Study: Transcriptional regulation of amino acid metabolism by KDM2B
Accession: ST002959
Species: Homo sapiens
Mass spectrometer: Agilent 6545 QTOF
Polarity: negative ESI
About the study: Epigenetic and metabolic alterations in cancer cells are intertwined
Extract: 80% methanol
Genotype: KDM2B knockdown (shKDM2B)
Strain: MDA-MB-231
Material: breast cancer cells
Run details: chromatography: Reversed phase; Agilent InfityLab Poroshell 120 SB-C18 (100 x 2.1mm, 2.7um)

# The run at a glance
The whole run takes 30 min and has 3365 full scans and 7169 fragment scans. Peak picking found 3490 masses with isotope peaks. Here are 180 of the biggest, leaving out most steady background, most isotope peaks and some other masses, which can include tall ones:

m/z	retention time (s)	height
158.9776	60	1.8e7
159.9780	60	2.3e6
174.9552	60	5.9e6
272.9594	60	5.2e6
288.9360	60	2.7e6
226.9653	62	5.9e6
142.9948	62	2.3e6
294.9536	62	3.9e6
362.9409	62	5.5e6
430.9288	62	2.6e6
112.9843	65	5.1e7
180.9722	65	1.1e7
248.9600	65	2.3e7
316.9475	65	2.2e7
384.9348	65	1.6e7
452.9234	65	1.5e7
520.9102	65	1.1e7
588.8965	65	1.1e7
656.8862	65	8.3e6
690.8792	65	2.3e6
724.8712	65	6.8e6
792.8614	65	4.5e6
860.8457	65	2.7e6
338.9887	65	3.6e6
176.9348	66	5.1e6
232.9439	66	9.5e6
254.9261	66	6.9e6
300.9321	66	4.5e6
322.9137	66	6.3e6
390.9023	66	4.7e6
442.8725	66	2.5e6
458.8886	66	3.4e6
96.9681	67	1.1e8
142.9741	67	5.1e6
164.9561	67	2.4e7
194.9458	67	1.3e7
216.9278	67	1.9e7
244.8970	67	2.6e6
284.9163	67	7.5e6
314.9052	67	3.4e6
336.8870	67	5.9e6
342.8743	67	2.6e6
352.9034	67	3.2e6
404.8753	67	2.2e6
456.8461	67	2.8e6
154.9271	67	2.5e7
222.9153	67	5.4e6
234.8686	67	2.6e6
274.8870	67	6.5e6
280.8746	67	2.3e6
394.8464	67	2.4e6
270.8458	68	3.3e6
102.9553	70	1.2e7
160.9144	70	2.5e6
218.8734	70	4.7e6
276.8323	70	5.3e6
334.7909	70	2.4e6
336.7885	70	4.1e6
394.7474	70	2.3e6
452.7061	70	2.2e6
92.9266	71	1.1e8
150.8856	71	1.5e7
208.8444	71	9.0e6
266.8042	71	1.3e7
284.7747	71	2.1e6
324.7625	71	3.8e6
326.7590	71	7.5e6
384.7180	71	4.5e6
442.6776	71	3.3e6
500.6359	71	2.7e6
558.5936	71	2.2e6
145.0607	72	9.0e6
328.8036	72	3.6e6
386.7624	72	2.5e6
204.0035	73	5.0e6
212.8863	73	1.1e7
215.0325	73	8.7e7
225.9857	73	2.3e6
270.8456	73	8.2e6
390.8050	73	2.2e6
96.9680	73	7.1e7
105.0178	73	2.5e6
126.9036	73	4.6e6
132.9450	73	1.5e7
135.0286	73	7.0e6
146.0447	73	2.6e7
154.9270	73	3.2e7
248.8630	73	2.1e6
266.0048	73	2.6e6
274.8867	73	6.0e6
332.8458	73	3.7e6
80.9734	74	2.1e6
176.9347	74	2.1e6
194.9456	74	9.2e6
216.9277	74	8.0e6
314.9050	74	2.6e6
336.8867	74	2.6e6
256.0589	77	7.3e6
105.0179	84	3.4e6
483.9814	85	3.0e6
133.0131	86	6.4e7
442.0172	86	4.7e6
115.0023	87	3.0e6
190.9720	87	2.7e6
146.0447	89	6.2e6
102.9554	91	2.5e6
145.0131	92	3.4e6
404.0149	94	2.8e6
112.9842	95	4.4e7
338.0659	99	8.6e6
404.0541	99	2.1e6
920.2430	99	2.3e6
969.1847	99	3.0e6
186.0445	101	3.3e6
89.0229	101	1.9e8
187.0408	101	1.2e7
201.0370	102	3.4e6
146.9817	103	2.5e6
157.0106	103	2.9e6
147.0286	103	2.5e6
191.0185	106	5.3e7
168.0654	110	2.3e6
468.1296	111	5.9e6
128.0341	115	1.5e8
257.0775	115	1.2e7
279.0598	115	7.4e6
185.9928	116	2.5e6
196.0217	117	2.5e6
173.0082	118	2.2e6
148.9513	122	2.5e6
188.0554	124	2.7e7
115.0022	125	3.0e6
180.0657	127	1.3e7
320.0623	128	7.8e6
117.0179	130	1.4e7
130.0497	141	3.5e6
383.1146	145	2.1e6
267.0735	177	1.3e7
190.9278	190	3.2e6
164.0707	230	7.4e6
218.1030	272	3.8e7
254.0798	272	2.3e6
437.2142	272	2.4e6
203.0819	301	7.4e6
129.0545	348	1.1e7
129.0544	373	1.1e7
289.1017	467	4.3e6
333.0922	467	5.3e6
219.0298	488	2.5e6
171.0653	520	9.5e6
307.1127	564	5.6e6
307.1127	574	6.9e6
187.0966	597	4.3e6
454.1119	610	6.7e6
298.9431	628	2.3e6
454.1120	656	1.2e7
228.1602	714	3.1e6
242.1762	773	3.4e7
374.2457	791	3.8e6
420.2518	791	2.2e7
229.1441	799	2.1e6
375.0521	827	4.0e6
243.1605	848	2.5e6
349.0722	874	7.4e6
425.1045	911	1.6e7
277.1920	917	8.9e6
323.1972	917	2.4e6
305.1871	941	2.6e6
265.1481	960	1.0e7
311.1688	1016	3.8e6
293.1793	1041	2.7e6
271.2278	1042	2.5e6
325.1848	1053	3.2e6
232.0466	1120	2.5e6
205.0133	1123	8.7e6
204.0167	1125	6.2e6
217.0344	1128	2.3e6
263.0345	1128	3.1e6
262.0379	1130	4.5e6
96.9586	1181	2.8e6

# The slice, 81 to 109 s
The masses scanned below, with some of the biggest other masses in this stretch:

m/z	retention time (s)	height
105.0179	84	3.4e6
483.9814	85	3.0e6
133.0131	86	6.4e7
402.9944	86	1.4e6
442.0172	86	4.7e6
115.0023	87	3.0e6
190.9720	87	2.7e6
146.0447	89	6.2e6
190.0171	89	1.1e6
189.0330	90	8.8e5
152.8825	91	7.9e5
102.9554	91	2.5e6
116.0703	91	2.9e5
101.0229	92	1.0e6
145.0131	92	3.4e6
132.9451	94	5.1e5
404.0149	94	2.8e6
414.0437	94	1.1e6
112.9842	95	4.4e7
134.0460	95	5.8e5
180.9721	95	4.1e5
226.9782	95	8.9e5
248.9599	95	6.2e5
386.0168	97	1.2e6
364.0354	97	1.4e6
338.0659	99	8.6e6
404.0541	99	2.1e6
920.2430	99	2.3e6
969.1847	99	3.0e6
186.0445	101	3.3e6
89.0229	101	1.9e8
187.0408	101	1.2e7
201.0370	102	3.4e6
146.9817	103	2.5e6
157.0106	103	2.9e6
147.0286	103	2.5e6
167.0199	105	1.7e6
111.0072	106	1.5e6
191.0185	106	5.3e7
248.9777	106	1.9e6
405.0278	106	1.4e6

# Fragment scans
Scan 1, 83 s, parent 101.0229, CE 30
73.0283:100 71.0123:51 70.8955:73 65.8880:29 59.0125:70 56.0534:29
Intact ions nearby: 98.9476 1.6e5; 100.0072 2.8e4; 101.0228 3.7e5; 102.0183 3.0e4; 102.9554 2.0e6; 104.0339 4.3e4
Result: Likely formula C4H6O3 ([M-H]-, ion C4H5O3-). Estimated probability 0.80.
Peak assignments: 73.0283 = C3H5O2-; 71.0123 = C3H3O2-; 59.0125 = C2H3O2-
Chance of each structure for C4H6O3 [M-H]-: C=C(O)C(=O)CO (in silico): 0.05; 4-hydroxy-2-oxobutanal, O=CC(=O)CCO: 0.05; 2-hydroxy-1-(oxiran-2-yl)ethanone, O=C(CO)C1CO1: 0.04; something else: 0.86

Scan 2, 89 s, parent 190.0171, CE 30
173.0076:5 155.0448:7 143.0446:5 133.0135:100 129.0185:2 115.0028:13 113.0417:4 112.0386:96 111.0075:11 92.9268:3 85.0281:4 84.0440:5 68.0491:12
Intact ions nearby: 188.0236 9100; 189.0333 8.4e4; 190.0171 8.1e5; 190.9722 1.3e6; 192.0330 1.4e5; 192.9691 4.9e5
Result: Unassigned.

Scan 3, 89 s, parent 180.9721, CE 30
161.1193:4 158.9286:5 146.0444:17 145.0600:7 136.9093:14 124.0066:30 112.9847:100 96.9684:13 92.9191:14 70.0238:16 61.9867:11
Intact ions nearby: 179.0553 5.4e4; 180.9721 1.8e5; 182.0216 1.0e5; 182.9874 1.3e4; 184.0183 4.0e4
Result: Likely inorganic or metal-containing ion. Estimated probability 0.80.

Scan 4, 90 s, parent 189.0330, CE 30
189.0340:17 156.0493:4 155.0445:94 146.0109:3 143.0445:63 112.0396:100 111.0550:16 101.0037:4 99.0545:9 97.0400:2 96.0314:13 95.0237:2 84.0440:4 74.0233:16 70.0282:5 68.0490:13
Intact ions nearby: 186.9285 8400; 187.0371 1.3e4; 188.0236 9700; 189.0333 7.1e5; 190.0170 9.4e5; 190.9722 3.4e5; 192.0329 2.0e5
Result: Likely formula C6H10N2O3S ([M-H]-, ion C6H9N2O3S-). Estimated probability 0.87. Class: Carboxylic acids and derivatives. A better scan would help confirm this.
Peak assignments: 189.0340 = C6H9N2O3S- precursor; 155.0445 = C6H7N2O3-; 143.0445 = C5H7N2O3-; 112.0396 = C5H6NO2-; 111.0550 = C5H7N2O-; 96.0314 = C4H4N2O-•; 84.0440 = C4H6NO-; 74.0233 = C2H4NO2-; 68.0490 = C4H6N-
Chance of each structure for C6H10N2O3S [M-H]-: 2-[[(4R)-1,3-thiazolidine-4-carbonyl]amino]acetic acid, O=C(O)CNC(=O)C1CSCN1 (in silico): 0.18; something else: 0.82

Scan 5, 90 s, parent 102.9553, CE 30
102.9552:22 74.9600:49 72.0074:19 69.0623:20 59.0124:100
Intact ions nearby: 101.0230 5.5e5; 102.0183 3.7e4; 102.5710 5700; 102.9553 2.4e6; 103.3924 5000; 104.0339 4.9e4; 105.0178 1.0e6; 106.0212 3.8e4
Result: Likely inorganic or metal-containing ion. A better scan would help confirm this. Estimated probability 0.78.

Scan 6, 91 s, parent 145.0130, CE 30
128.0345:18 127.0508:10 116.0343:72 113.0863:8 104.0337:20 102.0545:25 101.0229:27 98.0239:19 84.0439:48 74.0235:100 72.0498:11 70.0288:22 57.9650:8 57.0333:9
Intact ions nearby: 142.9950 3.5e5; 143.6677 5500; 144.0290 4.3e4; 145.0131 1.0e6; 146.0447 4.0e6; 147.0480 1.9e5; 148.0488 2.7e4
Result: Precursor loses CO2 to 101.0229.

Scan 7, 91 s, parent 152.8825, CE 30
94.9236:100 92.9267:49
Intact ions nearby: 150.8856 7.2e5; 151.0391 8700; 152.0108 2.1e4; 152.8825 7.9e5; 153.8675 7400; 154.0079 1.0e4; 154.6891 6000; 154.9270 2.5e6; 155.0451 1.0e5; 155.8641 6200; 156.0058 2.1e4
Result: Likely inorganic or metal-containing ion. Estimated probability 0.80.

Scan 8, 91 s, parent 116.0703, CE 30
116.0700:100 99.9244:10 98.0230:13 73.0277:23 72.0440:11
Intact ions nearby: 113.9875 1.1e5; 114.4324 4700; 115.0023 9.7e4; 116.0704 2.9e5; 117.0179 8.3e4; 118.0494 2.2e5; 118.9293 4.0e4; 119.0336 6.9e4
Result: Likely formula C5H11NO2 ([M-H]-, ion C5H10NO2-).

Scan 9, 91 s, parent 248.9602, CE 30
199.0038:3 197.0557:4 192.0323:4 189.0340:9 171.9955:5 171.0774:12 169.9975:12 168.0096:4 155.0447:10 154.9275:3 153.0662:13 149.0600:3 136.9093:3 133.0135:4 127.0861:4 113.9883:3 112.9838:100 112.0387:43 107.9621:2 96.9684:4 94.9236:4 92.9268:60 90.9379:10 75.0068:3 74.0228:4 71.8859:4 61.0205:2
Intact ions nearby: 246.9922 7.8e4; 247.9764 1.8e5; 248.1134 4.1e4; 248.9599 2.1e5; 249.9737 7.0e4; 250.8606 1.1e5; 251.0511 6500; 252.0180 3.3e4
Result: Composition C4F6NaO4-; not identified further. This ion alone may not settle the call. Some main peaks are unassigned, so the spectrum may be mixed.

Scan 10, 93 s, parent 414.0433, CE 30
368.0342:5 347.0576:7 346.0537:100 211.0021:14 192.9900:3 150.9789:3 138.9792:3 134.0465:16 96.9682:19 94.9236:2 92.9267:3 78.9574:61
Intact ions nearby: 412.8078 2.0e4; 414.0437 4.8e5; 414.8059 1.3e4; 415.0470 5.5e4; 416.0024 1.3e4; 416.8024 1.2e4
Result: [M-H+HCOONa]- of C10H14N5O7P, probably adenosine 5'-monophosphate, Nc1ncnc2c1ncn2C1OC(COP(=O)(O)O)C(O)C1O. This ion alone may not settle the call. Estimated probability 0.80.
Peak assignments: 368.0342 = C10H12N5NaO7P-; 346.0537 = C10H13N5O7P-; 134.0465 = C5H4N5- deprotonated adenine; 96.9682 = H2O4P- dihydrogen phosphate; 78.9574 = O3P- metaphosphate

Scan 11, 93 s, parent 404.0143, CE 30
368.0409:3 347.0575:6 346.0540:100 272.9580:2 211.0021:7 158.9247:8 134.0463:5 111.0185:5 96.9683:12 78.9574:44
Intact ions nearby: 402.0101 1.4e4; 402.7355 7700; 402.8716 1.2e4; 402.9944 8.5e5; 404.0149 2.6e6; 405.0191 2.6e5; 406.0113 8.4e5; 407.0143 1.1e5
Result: Tentative composition C10H13ClN5NaO7P-. This ion alone may not settle the call. Estimated probability 0.82.
Peak assignments: 346.0540 = C10H13N5O7P-; 158.9247 = CHClO5P-; 134.0463 = C5H4N5-; 111.0185 = C4H3N2O2-; 78.9574 = O3P-

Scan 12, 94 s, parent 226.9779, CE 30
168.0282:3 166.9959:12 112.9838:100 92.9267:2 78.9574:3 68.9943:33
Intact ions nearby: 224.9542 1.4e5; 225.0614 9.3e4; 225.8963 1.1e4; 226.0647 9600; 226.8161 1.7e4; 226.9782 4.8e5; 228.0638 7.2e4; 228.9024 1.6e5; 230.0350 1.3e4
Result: Tentative composition C4HF6O4-. Estimated probability 0.64.
Peak assignments: 112.9838 = C2F3O2-; 68.9943 = CF3-

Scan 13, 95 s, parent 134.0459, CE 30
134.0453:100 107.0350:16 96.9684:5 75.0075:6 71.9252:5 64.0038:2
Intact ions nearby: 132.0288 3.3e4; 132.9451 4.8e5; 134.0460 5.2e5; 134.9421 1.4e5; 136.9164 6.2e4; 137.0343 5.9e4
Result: Comes out with scan 10, which has this ion among its fragments, so it may be a piece formed before the scan. From this scan alone: Likely formula C4H9NO4 ([M-H]-, ion C4H8NO4-). Estimated probability 0.71.
Peak assignments: 134.0453 = C4H8NO4- precursor; 107.0350 = C3H7O4-; 75.0075 = C2H3O3-
Chance of each structure for C4H9NO4 [M-H]-: 3-amino-2,3-dihydroxybutanoic acid, CC(N)(O)C(O)C(=O)O: 0.12; 2-(2-hydroxyethylamino)oxyacetic acid, O=C(O)CONCCO: 0.05; 4-amino-2,3-dihydroxybutanoic acid, NCC(O)C(O)C(=O)O: 0.03; 2-[2-(hydroxyamino)ethoxy]acetic acid, O=C(O)COCCNO: 0.03; something else: 0.77

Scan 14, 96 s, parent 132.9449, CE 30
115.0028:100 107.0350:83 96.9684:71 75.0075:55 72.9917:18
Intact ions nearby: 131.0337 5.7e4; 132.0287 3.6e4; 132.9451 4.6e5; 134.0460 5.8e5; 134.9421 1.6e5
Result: Precursor loses HCl to 96.9684.

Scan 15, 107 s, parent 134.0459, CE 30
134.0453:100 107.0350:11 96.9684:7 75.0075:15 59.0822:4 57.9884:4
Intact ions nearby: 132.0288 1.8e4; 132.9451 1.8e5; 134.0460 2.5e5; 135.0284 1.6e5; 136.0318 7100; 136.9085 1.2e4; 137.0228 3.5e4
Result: This mass peaks at the same time as that of scan 10, which has this ion among its fragments, so it may be a piece broken off in the ion source. Without that clue: Likely formula C4H9NO4 ([M-H]-, ion C4H8NO4-). Estimated probability 0.86.
Peak assignments: 134.0453 = C4H8NO4- precursor; 107.0350 = C3H7O4-; 75.0075 = C2H3O3-
Chance of each structure for C4H9NO4 [M-H]-: 3-hydroxypropoxycarbamic acid, O=C(O)NOCCCO: 0.12; 3-amino-2,3-dihydroxybutanoic acid, CC(N)(O)C(O)C(=O)O: 0.08; 2-(2-hydroxyethylamino)oxyacetic acid, O=C(O)CONCCO: 0.06; something else: 0.74

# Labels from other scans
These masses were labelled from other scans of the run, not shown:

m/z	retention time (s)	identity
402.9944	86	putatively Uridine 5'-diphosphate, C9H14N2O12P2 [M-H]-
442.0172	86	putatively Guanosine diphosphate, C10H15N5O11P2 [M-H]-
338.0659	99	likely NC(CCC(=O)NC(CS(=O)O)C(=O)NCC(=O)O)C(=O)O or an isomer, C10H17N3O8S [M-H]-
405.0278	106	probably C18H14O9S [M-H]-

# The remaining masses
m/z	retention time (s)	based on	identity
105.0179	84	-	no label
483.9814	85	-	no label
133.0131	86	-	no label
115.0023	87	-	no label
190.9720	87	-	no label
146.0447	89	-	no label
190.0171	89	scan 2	no label
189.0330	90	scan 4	probably C6H10N2O3S [M-H]-
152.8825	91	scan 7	probably an inorganic or metal-containing ion
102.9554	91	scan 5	probably an inorganic or metal-containing ion
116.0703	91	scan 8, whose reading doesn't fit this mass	no label
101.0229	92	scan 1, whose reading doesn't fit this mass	no label
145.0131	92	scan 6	no label
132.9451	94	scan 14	no label
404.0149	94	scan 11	tentatively C10H13ClN5NaO7P-
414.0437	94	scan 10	likely adenosine 5'-monophosphate, C10H14N5O7P [M-H+HCOONa]-
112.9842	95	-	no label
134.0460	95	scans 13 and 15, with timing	C4H8NO4-, probably an in-source fragment of the molecule that gives 414.0437 (likely adenosine 5'-monophosphate)
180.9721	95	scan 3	probably an inorganic or metal-containing ion
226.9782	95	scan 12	tentatively C4HF6O4-
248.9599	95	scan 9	probably C4F6NaO4- (the spectrum may be mixed)
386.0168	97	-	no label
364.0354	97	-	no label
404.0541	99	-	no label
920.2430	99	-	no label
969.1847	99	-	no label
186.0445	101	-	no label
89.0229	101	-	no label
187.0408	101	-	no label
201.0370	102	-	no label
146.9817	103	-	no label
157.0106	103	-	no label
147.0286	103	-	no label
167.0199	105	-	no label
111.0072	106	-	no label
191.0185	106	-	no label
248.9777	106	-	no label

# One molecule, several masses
- At 94 s, 2 masses probably come from one molecule, likely adenosine 5'-monophosphate (C10H14N5O7P): 414.0437 [M-H+HCOONa]- and 134.0460 fragment.